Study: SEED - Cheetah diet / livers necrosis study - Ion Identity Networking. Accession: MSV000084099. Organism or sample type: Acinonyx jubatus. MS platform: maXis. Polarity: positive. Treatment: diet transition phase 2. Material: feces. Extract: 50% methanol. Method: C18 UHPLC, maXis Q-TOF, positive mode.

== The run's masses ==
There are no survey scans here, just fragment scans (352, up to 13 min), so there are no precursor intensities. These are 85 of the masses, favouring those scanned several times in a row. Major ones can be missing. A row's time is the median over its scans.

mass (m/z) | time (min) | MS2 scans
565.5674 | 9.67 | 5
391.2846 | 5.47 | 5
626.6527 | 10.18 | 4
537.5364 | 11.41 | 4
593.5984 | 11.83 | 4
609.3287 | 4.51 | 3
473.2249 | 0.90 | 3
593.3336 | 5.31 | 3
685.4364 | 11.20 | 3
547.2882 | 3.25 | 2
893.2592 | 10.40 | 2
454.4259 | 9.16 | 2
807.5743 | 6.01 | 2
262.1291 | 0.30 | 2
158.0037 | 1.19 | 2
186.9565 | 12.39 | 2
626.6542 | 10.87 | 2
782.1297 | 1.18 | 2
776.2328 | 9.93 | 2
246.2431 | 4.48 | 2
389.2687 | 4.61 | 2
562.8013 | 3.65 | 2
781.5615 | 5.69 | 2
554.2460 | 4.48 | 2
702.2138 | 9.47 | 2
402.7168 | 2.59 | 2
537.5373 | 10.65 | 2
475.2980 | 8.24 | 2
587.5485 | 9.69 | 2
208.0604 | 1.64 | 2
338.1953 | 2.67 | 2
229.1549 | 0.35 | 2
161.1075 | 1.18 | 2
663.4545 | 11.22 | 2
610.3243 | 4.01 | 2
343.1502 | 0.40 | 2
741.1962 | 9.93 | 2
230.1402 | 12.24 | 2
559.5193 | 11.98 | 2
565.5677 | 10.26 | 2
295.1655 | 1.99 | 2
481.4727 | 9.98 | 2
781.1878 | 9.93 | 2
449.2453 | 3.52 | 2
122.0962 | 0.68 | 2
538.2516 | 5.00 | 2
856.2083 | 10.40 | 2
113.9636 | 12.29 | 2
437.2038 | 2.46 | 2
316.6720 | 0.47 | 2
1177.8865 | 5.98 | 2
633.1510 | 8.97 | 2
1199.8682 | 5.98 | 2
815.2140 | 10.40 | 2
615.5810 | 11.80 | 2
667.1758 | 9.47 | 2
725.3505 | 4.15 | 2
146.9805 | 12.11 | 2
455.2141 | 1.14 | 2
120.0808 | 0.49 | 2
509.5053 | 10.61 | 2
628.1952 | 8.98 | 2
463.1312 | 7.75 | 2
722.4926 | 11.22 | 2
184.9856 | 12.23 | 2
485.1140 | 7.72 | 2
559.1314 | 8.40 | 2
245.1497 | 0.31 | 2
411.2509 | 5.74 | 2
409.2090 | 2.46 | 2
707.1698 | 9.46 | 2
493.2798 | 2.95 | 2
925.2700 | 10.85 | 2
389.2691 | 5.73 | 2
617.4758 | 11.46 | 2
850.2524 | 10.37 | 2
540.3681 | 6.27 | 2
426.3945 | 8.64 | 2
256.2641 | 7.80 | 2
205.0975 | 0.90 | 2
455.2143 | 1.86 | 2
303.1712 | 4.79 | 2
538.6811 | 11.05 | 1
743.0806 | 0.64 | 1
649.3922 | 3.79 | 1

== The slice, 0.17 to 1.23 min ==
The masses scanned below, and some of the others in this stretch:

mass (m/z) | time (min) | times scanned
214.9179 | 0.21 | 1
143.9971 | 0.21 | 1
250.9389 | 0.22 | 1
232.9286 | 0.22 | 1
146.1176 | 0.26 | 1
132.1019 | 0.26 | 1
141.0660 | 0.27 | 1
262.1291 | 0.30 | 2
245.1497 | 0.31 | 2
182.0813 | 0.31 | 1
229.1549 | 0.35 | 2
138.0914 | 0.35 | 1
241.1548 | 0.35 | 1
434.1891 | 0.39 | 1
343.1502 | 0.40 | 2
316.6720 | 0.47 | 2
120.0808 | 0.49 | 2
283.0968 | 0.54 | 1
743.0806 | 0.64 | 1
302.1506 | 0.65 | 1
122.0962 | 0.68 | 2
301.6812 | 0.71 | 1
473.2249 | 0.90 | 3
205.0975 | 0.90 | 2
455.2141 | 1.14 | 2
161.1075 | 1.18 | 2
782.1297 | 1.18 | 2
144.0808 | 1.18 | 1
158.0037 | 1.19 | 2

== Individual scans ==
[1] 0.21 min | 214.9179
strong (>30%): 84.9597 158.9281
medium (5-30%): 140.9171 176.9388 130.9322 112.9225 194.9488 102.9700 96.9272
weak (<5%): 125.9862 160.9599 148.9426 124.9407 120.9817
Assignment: Likely inorganic or metal-containing ion.

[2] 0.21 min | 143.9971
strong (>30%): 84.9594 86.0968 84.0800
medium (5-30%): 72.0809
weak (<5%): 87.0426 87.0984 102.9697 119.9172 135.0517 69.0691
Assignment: No formula scored well. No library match.

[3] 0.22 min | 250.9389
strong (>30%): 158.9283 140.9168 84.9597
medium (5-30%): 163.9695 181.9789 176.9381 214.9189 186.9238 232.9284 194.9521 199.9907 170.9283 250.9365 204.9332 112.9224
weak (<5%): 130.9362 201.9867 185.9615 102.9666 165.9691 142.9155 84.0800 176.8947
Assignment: Likely inorganic or metal-containing ion.

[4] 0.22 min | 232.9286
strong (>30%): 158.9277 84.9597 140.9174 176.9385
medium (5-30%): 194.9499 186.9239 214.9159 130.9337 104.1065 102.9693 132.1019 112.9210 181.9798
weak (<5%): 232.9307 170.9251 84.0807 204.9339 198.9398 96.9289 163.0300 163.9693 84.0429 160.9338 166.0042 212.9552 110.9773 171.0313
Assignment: Likely inorganic or metal-containing ion.

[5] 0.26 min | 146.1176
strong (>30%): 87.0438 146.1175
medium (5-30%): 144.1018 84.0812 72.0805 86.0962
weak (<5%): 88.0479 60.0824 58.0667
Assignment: [M]+ of C7H16NO2; best candidate, uncertain: Acetylcholine, CC(=O)OCC[N+](C)(C)C.
Peak formulas, by exact mass: 72.0805: C4H10N+ loss of C3H6O2; 84.0812: C5H10N+ loss of C2H6O2; 86.0962: C5H12N+ loss of C2H4O2; 87.0438: C4H7O2+ loss of C3H9N; 146.1175: precursor
Ranked candidates for C7H16NO2 [M]+: Acetylcholine, CC(=O)OCC[N+](C)(C)C, p=57%; Deoxycarnitine, C[N+](C)(C)CCCC(=O)O, p=9%; none of these, p=34%

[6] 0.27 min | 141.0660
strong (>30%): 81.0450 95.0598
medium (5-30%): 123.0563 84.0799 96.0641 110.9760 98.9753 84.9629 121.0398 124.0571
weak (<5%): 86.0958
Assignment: Ion C6H9N2O2+, likely [M+H]+ of C6H8N2O2; structure open. This scan alone may not settle the call.
Peak formulas, by exact mass: 81.0450: C4H5N2+ loss of C2H4O2; 95.0598: C5H7N2+ loss of CH2O2; 123.0563: C6H7N2O+ loss of H2O
Ranked candidates for C6H8N2O2 [M+H]+: imidazole propionate, O=C(O)CCc1c[nH]cn1, p=32%; 1-hydroxy-3-(1H-imidazol-4-yl)propan-2-one, O=C(CO)Cc1c[nH]cn1, p=3%; none of these, p=65%

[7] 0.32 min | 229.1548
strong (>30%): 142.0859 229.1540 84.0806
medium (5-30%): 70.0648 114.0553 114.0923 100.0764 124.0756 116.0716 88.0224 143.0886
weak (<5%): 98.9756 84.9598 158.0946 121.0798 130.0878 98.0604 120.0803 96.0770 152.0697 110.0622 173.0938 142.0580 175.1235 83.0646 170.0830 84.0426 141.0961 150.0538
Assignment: [M]+ of C11H21N2O3; best candidate, uncertain: Tmap, CC(C(=O)N1CCCC1C(=O)[O-])[N+](C)(C)C.
Peak formulas, by exact mass: 70.0648: C4H8N+; 84.0806: C5H10N+; 100.0764: C5H10NO+; 114.0553: C5H8NO2+; 114.0923: C6H12NO+; 116.0716: C5H10NO2+; 124.0756: C7H10NO+; 142.0859: C7H12NO2+ loss of C4H9NO; 229.1540: precursor
Ranked candidates for C11H20N2O3 [M]+: Tmap, CC(C(=O)N1CCCC1C(=O)[O-])[N+](C)(C)C, p=58%; none of these, p=42%

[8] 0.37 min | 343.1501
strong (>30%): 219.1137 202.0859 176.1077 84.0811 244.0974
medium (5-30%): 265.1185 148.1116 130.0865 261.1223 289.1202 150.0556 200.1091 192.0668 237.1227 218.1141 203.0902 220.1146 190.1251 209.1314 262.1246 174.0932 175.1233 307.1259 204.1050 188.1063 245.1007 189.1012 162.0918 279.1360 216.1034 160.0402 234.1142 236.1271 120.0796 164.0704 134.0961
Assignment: Ion C15H23N2O7+, likely [M+H]+ of C15H22N2O7; structure open. Likely class: Carboxylic acids and derivatives.
Peak formulas, by exact mass: 84.0811: C5H10N+; 130.0865: C6H12NO2+; 134.0961: C9H12N+; 148.1116: C10H14N+; 150.0556: C8H8NO2+; 160.0402: C9H6NO2+; 162.0918: C10H12NO+; 164.0704: C9H10NO2+; 175.1233: C11H15N2+; 176.1077: C11H14NO+; 188.1063: C12H14NO+; 202.0859: C12H12NO2+; 219.1137: C12H15N2O2+; 237.1227: C12H17N2O3+; 244.0974: C14H14NO3+; 265.1185: C13H17N2O4+ loss of C2H6O3
Ranked candidates for C15H22N2O7 [M+H]+: NC(CCCCn1c(C(=O)O)ccc1C1OCC(O)C1O)C(=O)O (in silico), p=13%; none of these, p=87%

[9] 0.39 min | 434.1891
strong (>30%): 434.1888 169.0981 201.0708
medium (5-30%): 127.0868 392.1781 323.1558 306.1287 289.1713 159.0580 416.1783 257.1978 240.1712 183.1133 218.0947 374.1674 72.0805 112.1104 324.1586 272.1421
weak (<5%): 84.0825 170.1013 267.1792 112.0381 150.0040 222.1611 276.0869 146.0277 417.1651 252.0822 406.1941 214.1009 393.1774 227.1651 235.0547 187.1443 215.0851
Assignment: Ion C17H32N5O4S2+, likely [M+H]+ of C17H31N5O4S2; structure open. This scan alone may not settle the call.
Peak formulas, by exact mass: 72.0805: C4H10N+; 127.0868: C6H11N2O+; 146.0277: C5H8NO2S+; 159.0580: C6H11N2OS+; 169.0981: C8H13N2O2+; 183.1133: C9H15N2O2+; 187.1443: C9H19N2O2+; 214.1009: C9H16N3OS+; 218.0947: C13H14O3+•; 222.1611: C12H20N3O+; 227.1651: C13H23O3+; 240.1712: C12H22N3O2+; 257.1978: C12H25N4O2+; 272.1421: C12H22N3O2S+; 276.0869: C15H18NS2+; 374.1674: C15H28N5O2S2+ loss of C2H4O2; 392.1781: C15H30N5O3S2+ loss of C2H2O; 406.1941: C16H32N5O3S2+ loss of CO; 416.1783: C17H30N5O3S2+ loss of H2O; 434.1888: precursor

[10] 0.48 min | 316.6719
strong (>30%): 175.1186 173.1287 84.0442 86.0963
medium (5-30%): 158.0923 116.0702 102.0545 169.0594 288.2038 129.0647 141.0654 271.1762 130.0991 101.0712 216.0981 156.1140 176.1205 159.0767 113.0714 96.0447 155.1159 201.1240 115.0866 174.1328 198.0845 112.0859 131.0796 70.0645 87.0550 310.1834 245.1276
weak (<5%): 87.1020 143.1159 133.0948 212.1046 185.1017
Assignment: Small ions: 116.0702 C5H10NO2+, 115.0866 C5H11N2O+, 113.0714 C5H9N2O+, 102.0545 C4H8NO2+, 101.0712 C4H9N2O+, 96.0447 C5H6NO+, 87.0550 C3H7N2O+, 86.0963 C5H12N+, 84.0442 C4H6NO+, 70.0645 C4H8N+. Often a marker: 86.0963 (leucine or isoleucine immonium), 84.0442 (glutamate or glutamine fragment); isomers are possible. No formula scored well. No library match.

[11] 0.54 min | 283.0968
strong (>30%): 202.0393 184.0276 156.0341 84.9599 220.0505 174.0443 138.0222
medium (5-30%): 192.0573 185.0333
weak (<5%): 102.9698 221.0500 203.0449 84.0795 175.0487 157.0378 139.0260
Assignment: Likely calcium adduct ion: CaC11H19N2O4+.

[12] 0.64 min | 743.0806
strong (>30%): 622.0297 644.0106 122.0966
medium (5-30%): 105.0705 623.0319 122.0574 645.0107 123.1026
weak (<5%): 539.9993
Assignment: Small ions: 122.0966 C8H12N+, 105.0705 C8H9+. No formula scored well. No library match.

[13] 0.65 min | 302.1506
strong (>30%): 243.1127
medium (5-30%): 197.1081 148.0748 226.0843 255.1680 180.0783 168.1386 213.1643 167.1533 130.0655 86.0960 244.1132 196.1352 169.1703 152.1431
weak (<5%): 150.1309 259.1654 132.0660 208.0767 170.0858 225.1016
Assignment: Small ions: 168.1386 C10H18NO+, 152.1431 C10H18N+, 130.0655 C9H8N+, 86.0960 C5H12N+. Candidate ion formulas, none certain: C16H20N3O3+ 0.41. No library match.

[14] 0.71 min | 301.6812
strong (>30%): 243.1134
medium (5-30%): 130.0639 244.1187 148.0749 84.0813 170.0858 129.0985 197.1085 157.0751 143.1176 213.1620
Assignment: Small ions: 84.0813 C5H10N+. No formula scored well. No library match.

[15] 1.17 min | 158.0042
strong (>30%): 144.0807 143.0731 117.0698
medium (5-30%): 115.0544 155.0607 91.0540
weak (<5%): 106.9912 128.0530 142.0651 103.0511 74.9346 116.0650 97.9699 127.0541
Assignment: No formula scored well. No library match.

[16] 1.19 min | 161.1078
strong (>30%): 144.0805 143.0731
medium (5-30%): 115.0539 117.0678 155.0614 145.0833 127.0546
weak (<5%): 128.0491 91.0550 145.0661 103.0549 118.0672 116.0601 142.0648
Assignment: [M+H]+ of C10H12N2, probably Tryptamine, NCCc1c[nH]c2ccccc12. Likely class: Indoles and derivatives.
Peak formulas, by exact mass: 91.0550: C7H7+ loss of C3H6N2; 115.0539: C9H7+ loss of CH6N2; 143.0731: C10H9N+•; 144.0805: C10H10N+ loss of NH3
Ranked candidates for C10H12N2 [M+H]+: Tryptamine, NCCc1c[nH]c2ccccc12, p=83%; none of these, p=17%

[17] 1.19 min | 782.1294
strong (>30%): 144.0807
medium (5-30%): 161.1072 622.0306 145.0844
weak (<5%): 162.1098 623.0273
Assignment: Small ions: 161.1072 C10H13N2+, 144.0807 C10H10N+. No formula scored well. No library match.

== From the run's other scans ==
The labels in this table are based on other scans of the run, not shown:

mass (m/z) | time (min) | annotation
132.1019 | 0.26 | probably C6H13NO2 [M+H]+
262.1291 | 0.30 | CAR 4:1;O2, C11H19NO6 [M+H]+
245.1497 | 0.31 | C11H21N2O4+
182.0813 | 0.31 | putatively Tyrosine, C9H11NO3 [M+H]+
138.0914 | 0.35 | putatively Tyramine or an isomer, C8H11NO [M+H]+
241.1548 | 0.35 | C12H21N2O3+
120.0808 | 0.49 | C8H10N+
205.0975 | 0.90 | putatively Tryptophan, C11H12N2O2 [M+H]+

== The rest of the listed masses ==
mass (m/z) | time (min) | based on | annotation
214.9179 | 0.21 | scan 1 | probably an inorganic or metal-containing ion
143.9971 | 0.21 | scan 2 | no label
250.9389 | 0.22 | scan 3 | probably an inorganic or metal-containing ion
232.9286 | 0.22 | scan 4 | probably an inorganic or metal-containing ion
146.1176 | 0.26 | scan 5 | tentatively Acetylcholine, C7H16NO2 [M]+
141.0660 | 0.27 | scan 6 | probably C6H8N2O2 [M+H]+
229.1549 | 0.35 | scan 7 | tentatively Tmap, C11H21N2O3 [M]+
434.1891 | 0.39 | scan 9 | probably C17H31N5O4S2 [M+H]+
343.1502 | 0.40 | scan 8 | probably C15H22N2O7 [M+H]+
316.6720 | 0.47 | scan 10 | no label
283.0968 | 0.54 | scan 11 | probably a calcium adduct ion
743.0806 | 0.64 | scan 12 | no label
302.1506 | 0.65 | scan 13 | no label
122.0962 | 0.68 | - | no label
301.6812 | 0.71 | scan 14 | no label
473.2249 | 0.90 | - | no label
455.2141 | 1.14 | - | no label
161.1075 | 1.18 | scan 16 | likely Tryptamine, C10H12N2 [M+H]+
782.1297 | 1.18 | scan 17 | no label
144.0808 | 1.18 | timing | probably [M+H-NH3]+ of the molecule that gives 161.1075 (likely Tryptamine)
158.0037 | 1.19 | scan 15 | no label

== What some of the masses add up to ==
- At 1.18 min, 2 masses probably come from one molecule, likely Tryptamine (C10H12N2): 161.1075 [M+H]+ and 144.0808 [M+H-NH3]+.